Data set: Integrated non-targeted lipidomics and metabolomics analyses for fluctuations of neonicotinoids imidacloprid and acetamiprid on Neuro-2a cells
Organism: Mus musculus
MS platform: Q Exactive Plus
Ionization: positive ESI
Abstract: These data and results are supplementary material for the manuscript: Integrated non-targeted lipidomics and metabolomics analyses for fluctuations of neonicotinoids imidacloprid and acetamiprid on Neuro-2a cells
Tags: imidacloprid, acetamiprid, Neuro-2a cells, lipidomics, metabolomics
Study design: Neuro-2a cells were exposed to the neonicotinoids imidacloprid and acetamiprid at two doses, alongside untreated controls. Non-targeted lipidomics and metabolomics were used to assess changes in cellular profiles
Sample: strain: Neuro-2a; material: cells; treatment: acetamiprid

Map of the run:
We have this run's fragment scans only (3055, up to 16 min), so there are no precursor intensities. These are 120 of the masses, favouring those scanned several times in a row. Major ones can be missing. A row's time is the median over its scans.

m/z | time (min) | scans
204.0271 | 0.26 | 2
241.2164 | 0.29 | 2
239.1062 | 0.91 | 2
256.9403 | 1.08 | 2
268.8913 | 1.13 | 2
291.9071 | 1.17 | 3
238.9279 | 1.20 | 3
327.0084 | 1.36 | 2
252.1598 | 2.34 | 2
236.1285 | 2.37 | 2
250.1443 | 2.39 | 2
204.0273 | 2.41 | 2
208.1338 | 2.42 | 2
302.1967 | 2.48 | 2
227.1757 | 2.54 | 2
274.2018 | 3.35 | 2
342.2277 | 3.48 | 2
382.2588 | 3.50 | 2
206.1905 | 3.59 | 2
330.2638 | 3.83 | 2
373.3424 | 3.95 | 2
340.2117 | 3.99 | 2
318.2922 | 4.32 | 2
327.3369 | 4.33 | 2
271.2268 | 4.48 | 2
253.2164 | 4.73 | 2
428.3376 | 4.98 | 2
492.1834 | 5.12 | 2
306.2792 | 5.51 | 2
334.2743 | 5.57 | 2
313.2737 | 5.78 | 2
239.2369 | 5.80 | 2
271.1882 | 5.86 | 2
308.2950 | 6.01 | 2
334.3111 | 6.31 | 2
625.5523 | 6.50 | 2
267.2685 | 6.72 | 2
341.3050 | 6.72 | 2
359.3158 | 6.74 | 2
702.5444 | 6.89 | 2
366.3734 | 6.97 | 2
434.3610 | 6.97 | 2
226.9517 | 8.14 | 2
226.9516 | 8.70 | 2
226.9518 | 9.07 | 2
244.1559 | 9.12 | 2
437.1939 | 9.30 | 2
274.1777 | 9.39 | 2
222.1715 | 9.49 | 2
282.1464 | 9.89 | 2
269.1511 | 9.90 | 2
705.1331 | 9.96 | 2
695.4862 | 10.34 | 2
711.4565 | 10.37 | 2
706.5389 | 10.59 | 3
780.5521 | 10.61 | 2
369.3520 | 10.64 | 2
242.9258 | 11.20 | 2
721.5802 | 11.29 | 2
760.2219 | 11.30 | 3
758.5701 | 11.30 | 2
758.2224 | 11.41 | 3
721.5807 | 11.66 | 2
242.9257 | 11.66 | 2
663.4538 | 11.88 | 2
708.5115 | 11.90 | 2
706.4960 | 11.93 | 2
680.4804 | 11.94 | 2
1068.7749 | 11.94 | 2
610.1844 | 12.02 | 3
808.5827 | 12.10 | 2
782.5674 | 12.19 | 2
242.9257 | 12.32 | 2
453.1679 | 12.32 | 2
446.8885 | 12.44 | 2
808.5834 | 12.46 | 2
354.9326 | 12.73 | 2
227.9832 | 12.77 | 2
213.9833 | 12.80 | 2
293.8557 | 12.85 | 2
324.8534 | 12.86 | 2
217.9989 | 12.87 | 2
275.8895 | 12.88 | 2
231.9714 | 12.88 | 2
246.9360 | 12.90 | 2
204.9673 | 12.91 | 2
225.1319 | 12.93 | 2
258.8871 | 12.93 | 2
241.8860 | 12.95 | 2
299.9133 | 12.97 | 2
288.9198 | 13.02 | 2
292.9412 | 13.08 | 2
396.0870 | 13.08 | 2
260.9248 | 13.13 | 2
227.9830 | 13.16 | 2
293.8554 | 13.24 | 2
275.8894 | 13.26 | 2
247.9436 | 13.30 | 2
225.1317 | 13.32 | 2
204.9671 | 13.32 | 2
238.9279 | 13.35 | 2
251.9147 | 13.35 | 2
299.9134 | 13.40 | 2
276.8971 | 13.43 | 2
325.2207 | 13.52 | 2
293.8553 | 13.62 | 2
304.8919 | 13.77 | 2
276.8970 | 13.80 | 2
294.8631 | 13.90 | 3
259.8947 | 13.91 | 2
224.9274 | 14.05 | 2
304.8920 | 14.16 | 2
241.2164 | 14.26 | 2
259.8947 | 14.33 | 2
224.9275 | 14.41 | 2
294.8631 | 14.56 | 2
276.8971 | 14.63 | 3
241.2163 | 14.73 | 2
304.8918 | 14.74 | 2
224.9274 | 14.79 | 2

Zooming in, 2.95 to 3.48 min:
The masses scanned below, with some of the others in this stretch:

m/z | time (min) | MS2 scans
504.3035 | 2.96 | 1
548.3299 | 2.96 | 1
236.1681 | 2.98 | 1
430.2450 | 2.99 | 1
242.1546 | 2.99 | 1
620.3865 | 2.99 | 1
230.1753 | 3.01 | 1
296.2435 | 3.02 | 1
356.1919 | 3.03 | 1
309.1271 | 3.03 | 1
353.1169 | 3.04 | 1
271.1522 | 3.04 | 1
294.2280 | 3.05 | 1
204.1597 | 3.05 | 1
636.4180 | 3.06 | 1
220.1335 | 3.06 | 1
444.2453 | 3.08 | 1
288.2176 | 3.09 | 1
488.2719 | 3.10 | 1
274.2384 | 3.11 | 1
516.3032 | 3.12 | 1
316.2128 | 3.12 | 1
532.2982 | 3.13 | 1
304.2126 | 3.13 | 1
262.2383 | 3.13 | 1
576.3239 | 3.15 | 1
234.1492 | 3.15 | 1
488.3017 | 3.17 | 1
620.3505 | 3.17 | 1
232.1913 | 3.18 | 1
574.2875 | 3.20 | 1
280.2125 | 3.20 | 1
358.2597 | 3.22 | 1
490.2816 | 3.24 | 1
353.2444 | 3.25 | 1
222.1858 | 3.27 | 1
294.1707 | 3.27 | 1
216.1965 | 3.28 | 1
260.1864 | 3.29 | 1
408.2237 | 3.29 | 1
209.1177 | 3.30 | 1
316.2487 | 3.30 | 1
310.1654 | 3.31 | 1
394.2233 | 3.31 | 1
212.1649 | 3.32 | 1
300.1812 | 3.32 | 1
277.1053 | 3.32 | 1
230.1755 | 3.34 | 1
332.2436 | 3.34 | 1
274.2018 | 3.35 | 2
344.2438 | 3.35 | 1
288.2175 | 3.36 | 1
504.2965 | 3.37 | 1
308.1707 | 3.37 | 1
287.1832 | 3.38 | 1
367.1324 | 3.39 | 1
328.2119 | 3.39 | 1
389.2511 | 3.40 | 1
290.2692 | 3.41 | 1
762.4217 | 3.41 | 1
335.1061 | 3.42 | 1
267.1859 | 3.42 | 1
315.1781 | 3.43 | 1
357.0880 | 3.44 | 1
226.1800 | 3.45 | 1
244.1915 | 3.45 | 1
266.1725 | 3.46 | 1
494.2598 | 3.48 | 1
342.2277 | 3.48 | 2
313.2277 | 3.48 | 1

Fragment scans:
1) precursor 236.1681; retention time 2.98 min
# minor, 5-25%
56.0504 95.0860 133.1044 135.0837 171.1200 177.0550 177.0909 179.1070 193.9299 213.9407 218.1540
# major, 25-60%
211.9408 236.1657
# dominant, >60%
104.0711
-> Ranked ion formulas (unconfirmed): C11H26NO2S+ 0.59. If right, neutral C11H25NO2S, [M+H]+. Assuming C11H26NO2S+: assigned product ions: 171.1200 C10H19S+, 135.0837 C6H15OS+, 133.1044 C7H17S+, 104.0711 C4H10NO2+, 95.0860 C7H11+, 56.0504 C3H6N+.

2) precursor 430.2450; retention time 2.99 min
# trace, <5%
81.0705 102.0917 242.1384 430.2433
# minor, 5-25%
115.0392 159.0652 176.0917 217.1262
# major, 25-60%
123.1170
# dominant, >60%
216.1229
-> [M+H]+ of C21H35NO8, probably COC(=O)CCC(=O)OCCN1C(C)(C)CC(OC(=O)CCC(=O)OC)CC1(C)C. (p = 0.78).
Possible structures for C21H35NO8 [M+H]+ (probability):
  COC(=O)CCC(=O)OCCN1C(C)(C)CC(OC(=O)CCC(=O)OC)CC1(C)C: 78%
  none of these: 22%
Assigned peaks:
  115.0392 C5H7O3+
  123.1170 C9H15+
  159.0652 C7H11O4+
  176.0917 C7H14NO4+
  216.1229 C10H18NO4+
  430.2433 C21H36NO8+ (precursor)

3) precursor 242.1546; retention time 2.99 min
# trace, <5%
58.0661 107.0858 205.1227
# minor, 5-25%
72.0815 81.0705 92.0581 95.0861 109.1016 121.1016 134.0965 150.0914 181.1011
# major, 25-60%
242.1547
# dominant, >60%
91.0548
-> Ion formula probably C16H20NO+. (p = 0.89).
Assigned peaks:
  58.0661 C3H8N+
  72.0815 C4H10N+
  81.0705 C6H9+
  91.0548 C7H7+
  95.0861 C7H11+
  107.0858 C8H11+
  109.1016 C8H13+
  121.1016 C9H13+
  134.0965 C9H12N+
  150.0914 C9H12NO+ (C7H8 lost)
  181.1011 C14H13+ (C2H7NO lost)
  242.1547 C16H20NO+ (precursor)

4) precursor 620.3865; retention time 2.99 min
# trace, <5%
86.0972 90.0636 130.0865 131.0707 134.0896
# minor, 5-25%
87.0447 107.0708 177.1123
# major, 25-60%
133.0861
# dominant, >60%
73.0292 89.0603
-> C27H58NO14+; most likely C27H54O14 as [M+NH4]+. No structure assigned. (p = 0.85).
Possible structures for C27H54O14 [M+NH4]+ (probability):
  CCOC(=O)CCOCCOCCOCCOCCOCCOCCOCCOCCOCCOCCOCCO: 33%
  OCCOCCOCCOCCOCCOCCOCCOCCOCCOCCOCCOCCOCC1CO1: 16%
  none of these: 51%
Assigned peaks:
  73.0292 C3H5O2+
  87.0447 C4H7O2+
  89.0603 C4H9O2+
  107.0708 C4H11O3+
  133.0861 C6H13O3+
  177.1123 C8H17O4+

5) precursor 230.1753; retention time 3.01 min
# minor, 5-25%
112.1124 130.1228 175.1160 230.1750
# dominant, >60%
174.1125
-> [M+H]+ of C12H23NO3, probably Icaridin, CCC(C)OC(=O)N1CCCCC1CCO. (p = 0.81).
Possible structures for C12H23NO3 [M+H]+ (probability):
  Icaridin, CCC(C)OC(=O)N1CCCCC1CCO: 81%
  none of these: 19%
Assigned peaks:
  112.1124 C7H14N+
  130.1228 C7H16NO+
  174.1125 C8H16NO3+ (C4H8 lost)
  230.1750 C12H24NO3+ (precursor)

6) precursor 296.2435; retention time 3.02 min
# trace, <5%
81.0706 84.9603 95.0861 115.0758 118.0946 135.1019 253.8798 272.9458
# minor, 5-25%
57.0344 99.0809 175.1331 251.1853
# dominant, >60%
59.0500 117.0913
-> Ion formula probably C14H34NO5+. (p = 0.63).
Possible structures for C14H30O5 [M+NH4]+ (probability):
  CCOCC(C)OCC(C)OCC(C)OCC(C)O: 6%
  2-[2-[2-(2-ethoxypropoxy)propoxy]propoxy]propan-1-ol, CCOC(C)COC(C)COC(C)COC(C)CO: 4%
  none of these: 90%
Assigned peaks:
  57.0344 C3H5O+
  59.0500 C3H7O+
  81.0706 C6H9+
  95.0861 C7H11+
  99.0809 C6H11O+
  117.0913 C6H13O2+
  251.1853 C12H27O5+ (C2H7N lost)

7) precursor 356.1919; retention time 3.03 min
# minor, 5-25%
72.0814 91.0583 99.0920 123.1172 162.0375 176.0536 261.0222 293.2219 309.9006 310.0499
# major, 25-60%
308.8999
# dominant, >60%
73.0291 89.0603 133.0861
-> C14H30NO9+; most likely C14H26O9 as [M+NH4]+. No structure assigned. (p = 0.77).
Possible structures for C14H26O9 [M+NH4]+ (probability):
  O=C(O)CCOCCOCCOCCOCCOCCC(=O)O: 43%
  none of these: 57%
Assigned peaks:
  73.0291 C3H5O2+
  89.0603 C4H9O2+
  123.1172 C9H15+
  133.0861 C6H13O3+

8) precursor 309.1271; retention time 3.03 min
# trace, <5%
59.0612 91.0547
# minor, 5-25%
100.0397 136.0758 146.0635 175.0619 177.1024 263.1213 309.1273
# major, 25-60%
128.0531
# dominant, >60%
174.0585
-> [M+H]+ of C15H20N2O3S, probably benzylpenilloic acid, CC1(C)SC(CNC(=O)Cc2ccccc2)NC1C(=O)O. (p = 0.77).
Possible structures for C15H20N2O3S [M+H]+ (probability):
  benzylpenilloic acid, CC1(C)SC(CNC(=O)Cc2ccccc2)NC1C(=O)O: 77%
  none of these: 23%
Assigned peaks:
  100.0397 C4H6NO2+
  128.0531 C6H10NS+
  136.0758 C8H10NO+
  146.0635 C6H12NOS+
  174.0585 C7H12NO2S+
  177.1024 C10H13N2O+
  263.1213 C14H19N2OS+ (CH2O2 lost)
  309.1273 C15H21N2O3S+ (precursor)

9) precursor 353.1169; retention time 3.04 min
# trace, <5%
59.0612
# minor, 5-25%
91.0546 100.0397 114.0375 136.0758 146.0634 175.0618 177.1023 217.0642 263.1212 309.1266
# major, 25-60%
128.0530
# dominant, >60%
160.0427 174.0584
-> [M+H]+ of C16H20N2O5S; best candidate, uncertain: Benzylpenicilloic acid, CC1(C)SC(C(NC(=O)Cc2ccccc2)C(=O)O)NC1C(=O)O. (p = 0.68).
Possible structures for C16H20N2O5S [M+H]+ (probability):
  Benzylpenicilloic acid, CC1(C)SC(C(NC(=O)Cc2ccccc2)C(=O)O)NC1C(=O)O: 68%
  CC1(C)C(C(=O)O)N2C(=O)C(NC(=O)Cc3ccccc3)C2[SH]1O: 7%
  none of these: 25%
Assigned peaks:
  59.0612 C2H7N2+
  91.0546 C7H7+
  100.0397 C4H6NO2+
  114.0375 C5H8NS+
  128.0530 C6H10NS+
  136.0758 C8H10NO+
  146.0634 C6H12NOS+
  160.0427 C6H10NO2S+
  174.0584 C7H12NO2S+
  177.1023 C10H13N2O+
  217.0642 C8H13N2O3S+
  263.1212 C14H19N2OS+ (C2H2O4 lost)
  309.1266 C15H21N2O3S+ (CO2 lost)

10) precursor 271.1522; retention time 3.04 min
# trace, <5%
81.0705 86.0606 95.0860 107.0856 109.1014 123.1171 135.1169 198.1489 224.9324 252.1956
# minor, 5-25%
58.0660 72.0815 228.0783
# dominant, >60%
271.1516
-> Small ions: 135.1169 C10H15+, 109.1014 C8H13+, 107.0856 C8H11+, 95.0860 C7H11+, 86.0606 C4H8NO+, 81.0705 C6H9+, 72.0815 C4H10N+, 58.0660 C3H8N+.

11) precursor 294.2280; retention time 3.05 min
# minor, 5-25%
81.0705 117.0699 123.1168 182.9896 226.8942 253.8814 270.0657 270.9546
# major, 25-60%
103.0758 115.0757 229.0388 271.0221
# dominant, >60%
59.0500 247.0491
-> Small ions: 103.0758 C5H11O2+, 81.0705 C6H9+, 59.0500 C3H7O+.

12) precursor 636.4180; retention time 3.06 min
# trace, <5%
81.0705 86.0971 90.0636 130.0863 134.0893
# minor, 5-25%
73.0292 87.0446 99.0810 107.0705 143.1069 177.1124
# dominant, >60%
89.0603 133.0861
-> C28H62NO14+; most likely C28H58O14 as [M+NH4]+. No structure assigned. (p = 0.95).
Assigned peaks:
  73.0292 C3H5O2+
  81.0705 C6H9+
  87.0446 C4H7O2+
  89.0603 C4H9O2+
  99.0810 C6H11O+
  107.0705 C4H11O3+
  133.0861 C6H13O3+
  143.1069 C8H15O2+
  177.1124 C8H17O4+

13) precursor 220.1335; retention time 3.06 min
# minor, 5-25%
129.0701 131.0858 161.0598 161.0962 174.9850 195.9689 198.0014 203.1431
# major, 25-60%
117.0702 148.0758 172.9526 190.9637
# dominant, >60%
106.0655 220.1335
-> C13H18NO2+; most likely C13H17NO2 as [M+H]+. No structure assigned. (p = 0.73).
Assigned peaks:
  106.0655 C7H8N+
  117.0702 C9H9+
  129.0701 C10H9+ (C3H9NO2 lost)
  131.0858 C10H11+ (C3H7NO2 lost)
  148.0758 C9H10NO+ (C4H8O lost)
  161.0598 C10H9O2+ (C3H9N lost)
  161.0962 C11H13O+ (C2H5NO lost)
  220.1335 C13H18NO2+ (precursor)

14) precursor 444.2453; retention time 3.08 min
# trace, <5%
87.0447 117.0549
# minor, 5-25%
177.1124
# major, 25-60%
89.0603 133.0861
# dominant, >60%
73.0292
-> C18H38NO11+; most likely C18H34O11 as [M+NH4]+. No structure assigned. (p = 0.81).
Possible structures for C18H34O11 [M+NH4]+ (probability):
  O=C(O)CCOCCOCCOCCOCCOCCOCCOCCC(=O)O: 15%
  O=COCCOCCOCCOCCOCCOCCOCCOCCOC=O (in silico): 14%
  none of these: 71%
Assigned peaks:
  73.0292 C3H5O2+
  89.0603 C4H9O2+
  133.0861 C6H13O3+
  177.1124 C8H17O4+

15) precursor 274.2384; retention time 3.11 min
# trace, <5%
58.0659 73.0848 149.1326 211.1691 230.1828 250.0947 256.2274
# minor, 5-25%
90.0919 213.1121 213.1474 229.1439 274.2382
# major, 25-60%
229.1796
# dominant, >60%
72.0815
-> Ion formula probably C15H32NO3+. (p = 0.79).
Assigned peaks:
  72.0815 C4H10N+
  90.0919 C4H12NO+
  149.1326 C11H17+
  211.1691 C13H23O2+
  229.1796 C13H25O3+ (C2H7N lost)
  256.2274 C15H30NO2+ (H2O lost)
  274.2382 C15H32NO3+ (precursor)

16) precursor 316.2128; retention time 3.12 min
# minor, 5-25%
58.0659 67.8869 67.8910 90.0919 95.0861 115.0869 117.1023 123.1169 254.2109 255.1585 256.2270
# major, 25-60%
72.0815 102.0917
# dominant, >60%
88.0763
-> Ranked ion formulas (unconfirmed): C16H30NO5+ 0.35. Small ions: 123.1169 C9H15+, 117.1023 C5H13N2O+, 115.0869 C5H11N2O+, 102.0917 C5H12NO+, 95.0861 C7H11+, 90.0919 C4H12NO+, 88.0763 C4H10NO+, 72.0815 C4H10N+, 58.0659 C3H8N+.

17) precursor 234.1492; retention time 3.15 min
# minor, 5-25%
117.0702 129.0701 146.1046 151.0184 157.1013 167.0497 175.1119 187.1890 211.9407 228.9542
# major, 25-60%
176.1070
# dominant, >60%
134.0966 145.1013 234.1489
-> The ion is C14H20NO2+. (p = 0.96).
Assigned peaks:
  117.0702 C9H9+
  129.0701 C10H9+
  134.0966 C9H12N+
  145.1013 C11H13+ (C3H7NO2 lost)
  157.1013 C12H13+ (C2H7NO2 lost)
  175.1119 C12H15O+ (C2H5NO lost)
  176.1070 C11H14NO+ (C3H6O lost)
  234.1489 C14H20NO2+ (precursor)

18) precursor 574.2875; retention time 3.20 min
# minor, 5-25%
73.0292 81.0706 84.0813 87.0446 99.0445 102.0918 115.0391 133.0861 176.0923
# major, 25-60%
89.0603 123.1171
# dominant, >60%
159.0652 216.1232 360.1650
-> Ion formula probably C27H44NO12+. (p = 0.78).
Assigned peaks:
  73.0292 C3H5O2+
  81.0706 C6H9+
  84.0813 C5H10N+
  87.0446 C4H7O2+
  89.0603 C4H9O2+
  99.0445 C5H7O2+
  102.0918 C5H12NO+
  115.0391 C5H7O3+
  123.1171 C9H15+
  133.0861 C6H13O3+
  159.0652 C7H11O4+
  176.0923 C7H14NO4+
  216.1232 C10H18NO4+
  360.1650 C16H26NO8+

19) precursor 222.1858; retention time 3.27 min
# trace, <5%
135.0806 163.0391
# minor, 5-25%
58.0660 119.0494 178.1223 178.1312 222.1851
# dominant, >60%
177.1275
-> The ion is C14H24NO+. (p = 0.96).
Assigned peaks:
  58.0660 C3H8N+
  119.0494 C8H7O+
  177.1275 C12H17O+ (C2H7N lost)
  178.1223 C11H16NO+ (C3H8 lost)
  222.1851 C14H24NO+ (precursor)

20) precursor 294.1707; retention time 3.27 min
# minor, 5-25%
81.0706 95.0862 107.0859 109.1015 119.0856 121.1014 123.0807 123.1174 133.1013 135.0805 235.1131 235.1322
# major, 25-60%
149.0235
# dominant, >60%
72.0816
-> Level 4: C16H24NO4+.
Assigned peaks:
  72.0816 C4H10N+
  81.0706 C6H9+
  95.0862 C7H11+
  107.0859 C8H11+
  109.1015 C8H13+
  119.0856 C9H11+
  121.1014 C9H13+
  123.0807 C8H11O+
  123.1174 C9H15+
  133.1013 C10H13+
  135.0805 C9H11O+
  149.0235 C8H5O3+

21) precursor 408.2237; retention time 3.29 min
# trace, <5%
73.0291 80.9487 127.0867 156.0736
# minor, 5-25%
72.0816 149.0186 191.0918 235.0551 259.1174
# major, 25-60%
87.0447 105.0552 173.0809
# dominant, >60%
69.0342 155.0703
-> C18H34NO9+; most likely C18H30O9 as [M+NH4]+. No structure assigned. (p = 0.92).
Possible structures for C18H30O9 [M+NH4]+ (probability):
  CCOC(=O)CC(C)OC(=O)CC(C)OC(=O)CC(C)OC(=O)CC(C)O (in silico): 21%
  none of these: 79%
Assigned peaks:
  69.0342 C4H5O+
  87.0447 C4H7O2+
  105.0552 C4H9O3+
  155.0703 C8H11O3+
  173.0809 C8H13O4+
  191.0918 C8H15O5+
  259.1174 C12H19O6+

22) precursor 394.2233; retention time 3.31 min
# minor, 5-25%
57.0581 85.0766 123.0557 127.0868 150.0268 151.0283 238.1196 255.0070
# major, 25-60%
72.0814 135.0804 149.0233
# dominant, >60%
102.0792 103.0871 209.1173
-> Ion formula probably C21H32NO6+.

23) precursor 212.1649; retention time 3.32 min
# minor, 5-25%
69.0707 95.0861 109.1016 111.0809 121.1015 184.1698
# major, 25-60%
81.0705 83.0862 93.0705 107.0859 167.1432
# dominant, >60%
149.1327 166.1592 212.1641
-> The ion is C12H22NO2+. (p = 1.00).
Assigned peaks:
  69.0707 C5H9+
  81.0705 C6H9+
  83.0862 C6H11+
  93.0705 C7H9+
  95.0861 C7H11+
  107.0859 C8H11+
  109.1016 C8H13+
  111.0809 C7H11O+
  121.1015 C9H13+ (C3H9NO2 lost)
  149.1327 C11H17+ (CH5NO2 lost)
  166.1592 C11H20N+ (CH2O2 lost)
  167.1432 C11H19O+ (CH3NO lost)
  184.1698 C11H22NO+ (CO lost)
  212.1641 C12H22NO2+ (precursor)

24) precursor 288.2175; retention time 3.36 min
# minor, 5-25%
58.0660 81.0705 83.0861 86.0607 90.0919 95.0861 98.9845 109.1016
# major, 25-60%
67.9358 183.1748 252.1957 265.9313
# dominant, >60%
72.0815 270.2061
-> The ion is C15H30NO4+. (p = 0.95).
Assigned peaks:
  58.0660 C3H8N+
  72.0815 C4H10N+
  81.0705 C6H9+
  83.0861 C6H11+
  86.0607 C4H8NO+
  90.0919 C4H12NO+
  95.0861 C7H11+
  109.1016 C8H13+
  183.1748 C12H23O+
  252.1957 C15H26NO2+ (2 H2O lost)
  270.2061 C15H28NO3+ (H2O lost)

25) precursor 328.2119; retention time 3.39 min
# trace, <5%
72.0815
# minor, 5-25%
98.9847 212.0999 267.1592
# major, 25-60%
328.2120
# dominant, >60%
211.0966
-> Ranked ion formulas (unconfirmed): C17H30NO5+ 0.69. If right, neutral C17H29NO5, [M+H]+. Assuming C17H30NO5+: fragments: 267.1592 C15H23O4+, 211.0966 C11H15O4+.

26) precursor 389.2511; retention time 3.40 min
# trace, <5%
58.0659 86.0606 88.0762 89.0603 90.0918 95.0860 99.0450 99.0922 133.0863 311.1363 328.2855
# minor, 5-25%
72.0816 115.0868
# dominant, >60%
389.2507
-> Ranked ion formulas (unconfirmed): C16H33N6O5+ 0.51. If right, neutral C16H32N6O5, [M+H]+. Assuming C16H33N6O5+: peaks explained: 133.0863 C6H13O3+, 115.0868 C5H11N2O+, 99.0922 C5H11N2+, 99.0450 C5H7O2+, 95.0860 C7H11+, 90.0918 C4H12NO+, 89.0603 C4H9O2+, 88.0762 C4H10NO+, 86.0606 C4H8NO+, 72.0816 C4H10N+, 58.0659 C3H8N+.

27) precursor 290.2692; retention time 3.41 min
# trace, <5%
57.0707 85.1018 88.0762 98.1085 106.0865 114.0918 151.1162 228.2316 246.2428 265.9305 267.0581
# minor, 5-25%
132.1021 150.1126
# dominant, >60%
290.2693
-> Tentatively decyl-tris(2-hydroxyethyl)azanium, CCCCCCCCCC[N+](CCO)(CCO)CCO or a related isomer (C16H36NO3, [M]+). (p = 0.59).
Assigned peaks:
  57.0707 C4H9+
  85.1018 C6H13+
  88.0762 C4H10NO+
  106.0865 C4H12NO2+
  114.0918 C6H12NO+
  132.1021 C6H14NO2+
  150.1126 C6H16NO3+
  246.2428 C14H32NO2+ (C2H4O lost)
  290.2693 C16H36NO3+ (precursor)

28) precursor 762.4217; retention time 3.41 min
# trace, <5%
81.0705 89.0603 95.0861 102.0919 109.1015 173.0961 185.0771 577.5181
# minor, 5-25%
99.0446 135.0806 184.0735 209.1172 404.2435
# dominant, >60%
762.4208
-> Small ions: 135.0806 C9H11O+, 109.1015 C8H13+, 102.0919 C5H12NO+, 99.0446 C5H7O2+, 95.0861 C7H11+, 89.0603 C4H9O2+, 81.0705 C6H9+.

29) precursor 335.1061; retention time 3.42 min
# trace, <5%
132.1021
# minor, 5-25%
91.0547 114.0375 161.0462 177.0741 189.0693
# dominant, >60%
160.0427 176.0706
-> Putatively Penicillin G (C16H18N2O4S, [M+H]+): CC1(C)SC2C(NC(=O)Cc3ccccc3)C(=O)N2C1C(=O)O.
Assigned peaks:
  114.0375 C5H8NS+
  160.0427 C6H10NO2S+
  176.0706 C10H10NO2+
  189.0693 C7H13N2O2S+

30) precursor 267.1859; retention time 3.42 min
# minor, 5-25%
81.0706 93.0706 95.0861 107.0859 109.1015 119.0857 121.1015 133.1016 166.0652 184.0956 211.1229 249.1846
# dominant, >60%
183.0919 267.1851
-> Ion formula probably C18H23N2+. (p = 0.53).
Possible structures for C18H22N2 [M+H]+ (probability):
  CC(C)CC(C)N=C1C=CC(=Nc2ccccc2)C=C1: 8%
  CCC(C)C(C)N=C1C=CC(=Nc2ccccc2)C=C1: 4%
  none of these: 88%
Assigned peaks:
  81.0706 C6H9+
  93.0706 C7H9+
  95.0861 C7H11+
  107.0859 C8H11+
  109.1015 C8H13+
  119.0857 C9H11+
  121.1015 C9H13+
  133.1016 C10H13+
  166.0652 C12H8N+
  183.0919 C12H11N2+ (C6H12 lost)
  211.1229 C14H15N2+ (C4H8 lost)
  267.1851 C18H23N2+ (precursor)

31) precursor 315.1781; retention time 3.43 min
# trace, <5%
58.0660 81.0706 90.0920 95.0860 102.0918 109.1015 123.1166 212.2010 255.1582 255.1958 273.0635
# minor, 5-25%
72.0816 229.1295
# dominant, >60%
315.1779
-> Precursor loses C2H4O2 to 255.1582. Small ions: 123.1166 C9H15+, 109.1015 C8H13+, 102.0918 C5H12NO+, 95.0860 C7H11+, 90.0920 C4H12NO+, 81.0706 C6H9+, 72.0816 C4H10N+, 58.0660 C3H8N+.

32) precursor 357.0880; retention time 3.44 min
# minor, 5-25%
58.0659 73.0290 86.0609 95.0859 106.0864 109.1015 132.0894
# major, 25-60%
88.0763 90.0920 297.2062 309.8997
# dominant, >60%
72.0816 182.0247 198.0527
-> Comes out with scan 29, and the two masses fit one molecule, C16H18N2O4S, as [M+H]+ there and [M+Na]+ here. Likely Penicillin G, CC1(C)SC2C(NC(=O)Cc3ccccc3)C(=O)N2C1C(=O)O or a close isomer (C16H18N2O4S, [M+Na]+). (p = 0.86). Likely class: Peptidomimetics. Another ion of the same compound would help confirm this.
Assigned peaks:
  58.0659 C3H8N+
  72.0816 C4H10N+
  73.0290 C3H5O2+
  86.0609 C4H8NO+
  88.0763 C4H10NO+
  90.0920 C4H12NO+
  95.0859 C7H11+
  106.0864 C4H12NO2+
  109.1015 C8H13+
  198.0527 C10H9NNaO2+

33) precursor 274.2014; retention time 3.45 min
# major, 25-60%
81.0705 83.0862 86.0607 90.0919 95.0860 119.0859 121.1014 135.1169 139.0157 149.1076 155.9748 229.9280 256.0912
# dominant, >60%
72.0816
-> Ion formula probably C14H28NO4+. (p = 0.79).
Assigned peaks:
  72.0816 C4H10N+
  81.0705 C6H9+
  83.0862 C6H11+
  86.0607 C4H8NO+
  90.0919 C4H12NO+
  95.0860 C7H11+
  119.0859 C9H11+
  121.1014 C9H13+
  135.1169 C10H15+

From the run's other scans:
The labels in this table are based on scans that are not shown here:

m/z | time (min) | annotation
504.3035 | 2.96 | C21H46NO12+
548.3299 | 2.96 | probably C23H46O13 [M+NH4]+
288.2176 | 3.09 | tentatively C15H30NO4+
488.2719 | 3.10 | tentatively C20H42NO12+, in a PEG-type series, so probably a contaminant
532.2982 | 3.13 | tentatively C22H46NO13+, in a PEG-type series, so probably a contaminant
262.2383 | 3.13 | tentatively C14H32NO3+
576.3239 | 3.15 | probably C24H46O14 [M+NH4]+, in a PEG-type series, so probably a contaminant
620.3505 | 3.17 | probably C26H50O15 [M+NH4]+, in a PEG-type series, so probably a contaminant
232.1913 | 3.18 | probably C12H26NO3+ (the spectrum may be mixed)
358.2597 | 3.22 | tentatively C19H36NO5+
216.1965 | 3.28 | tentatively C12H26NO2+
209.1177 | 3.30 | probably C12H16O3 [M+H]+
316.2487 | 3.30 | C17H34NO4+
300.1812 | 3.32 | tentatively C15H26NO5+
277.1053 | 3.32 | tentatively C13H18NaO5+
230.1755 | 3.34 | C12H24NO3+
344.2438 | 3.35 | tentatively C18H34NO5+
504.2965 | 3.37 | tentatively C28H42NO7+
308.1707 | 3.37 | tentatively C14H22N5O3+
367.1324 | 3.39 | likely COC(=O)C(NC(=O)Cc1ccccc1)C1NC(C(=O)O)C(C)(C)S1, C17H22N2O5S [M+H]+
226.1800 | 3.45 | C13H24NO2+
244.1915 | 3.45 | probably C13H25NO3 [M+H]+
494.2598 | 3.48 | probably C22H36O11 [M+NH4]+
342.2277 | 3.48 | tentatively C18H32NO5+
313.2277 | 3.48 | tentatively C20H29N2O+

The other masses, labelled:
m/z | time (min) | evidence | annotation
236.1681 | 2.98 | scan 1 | not assigned
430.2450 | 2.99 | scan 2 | likely COC(=O)CCC(=O)OCCN1C(C)(C)CC(OC(=O)CCC(=O)OC)CC1(C)C, C21H35NO8 [M+H]+, usually a lab contaminant
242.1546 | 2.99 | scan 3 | tentatively C16H20NO+
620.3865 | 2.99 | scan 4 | probably C27H54O14 [M+NH4]+
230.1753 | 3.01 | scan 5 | likely Icaridin, C12H23NO3 [M+H]+
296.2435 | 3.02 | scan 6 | tentatively C14H34NO5+
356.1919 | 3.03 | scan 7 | probably C14H26O9 [M+NH4]+
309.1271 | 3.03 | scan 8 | likely benzylpenilloic acid, C15H20N2O3S [M+H]+
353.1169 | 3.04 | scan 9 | tentatively Benzylpenicilloic acid, C16H20N2O5S [M+H]+
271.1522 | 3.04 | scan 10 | not assigned
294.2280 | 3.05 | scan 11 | not assigned
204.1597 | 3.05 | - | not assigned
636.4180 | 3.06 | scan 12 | probably C28H58O14 [M+NH4]+
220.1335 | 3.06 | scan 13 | probably C13H17NO2 [M+H]+
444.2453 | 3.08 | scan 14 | probably C18H34O11 [M+NH4]+, in a PEG-type series, so probably a contaminant
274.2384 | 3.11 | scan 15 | tentatively C15H32NO3+
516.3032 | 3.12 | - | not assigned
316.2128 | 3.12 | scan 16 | not assigned
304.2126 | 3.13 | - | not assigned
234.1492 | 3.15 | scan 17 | C14H20NO2+
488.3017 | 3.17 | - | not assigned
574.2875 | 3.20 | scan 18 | tentatively C27H44NO12+
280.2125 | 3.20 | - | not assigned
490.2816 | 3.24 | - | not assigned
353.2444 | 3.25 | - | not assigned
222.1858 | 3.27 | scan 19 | C14H24NO+
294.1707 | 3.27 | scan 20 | C16H24NO4+
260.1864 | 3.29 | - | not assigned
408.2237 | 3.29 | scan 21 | probably C18H30O9 [M+NH4]+
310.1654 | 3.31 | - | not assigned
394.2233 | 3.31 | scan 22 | tentatively C21H32NO6+
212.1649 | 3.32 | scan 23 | C12H22NO2+
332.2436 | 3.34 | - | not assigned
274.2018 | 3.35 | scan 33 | tentatively C14H28NO4+
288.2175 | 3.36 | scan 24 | C15H30NO4+
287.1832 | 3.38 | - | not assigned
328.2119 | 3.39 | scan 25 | not assigned
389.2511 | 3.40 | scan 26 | not assigned
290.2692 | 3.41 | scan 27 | tentatively decyl-tris(2-hydroxyethyl)azanium or an isomer, C16H36NO3 [M]+, usually a lab contaminant
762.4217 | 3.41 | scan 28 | not assigned
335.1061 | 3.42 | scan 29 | putatively Penicillin G, C16H18N2O4S [M+H]+
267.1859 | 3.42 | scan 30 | tentatively C18H23N2+
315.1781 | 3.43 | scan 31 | not assigned
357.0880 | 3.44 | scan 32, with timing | probably [M+Na]+ of the molecule that gives 335.1061 (putatively Penicillin G)
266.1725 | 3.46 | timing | probably [M+Na]+ of the molecule that gives 244.1915 (C13H25NO3)

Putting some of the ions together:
- At 3.42 min, 2 masses probably come from one molecule, putatively Penicillin G (C16H18N2O4S): 335.1061 [M+H]+ and 357.0880 [M+Na]+.
- At 3.45 min, 2 masses probably come from one molecule, C13H25NO3: 244.1915 [M+H]+ and 266.1725 [M+Na]+.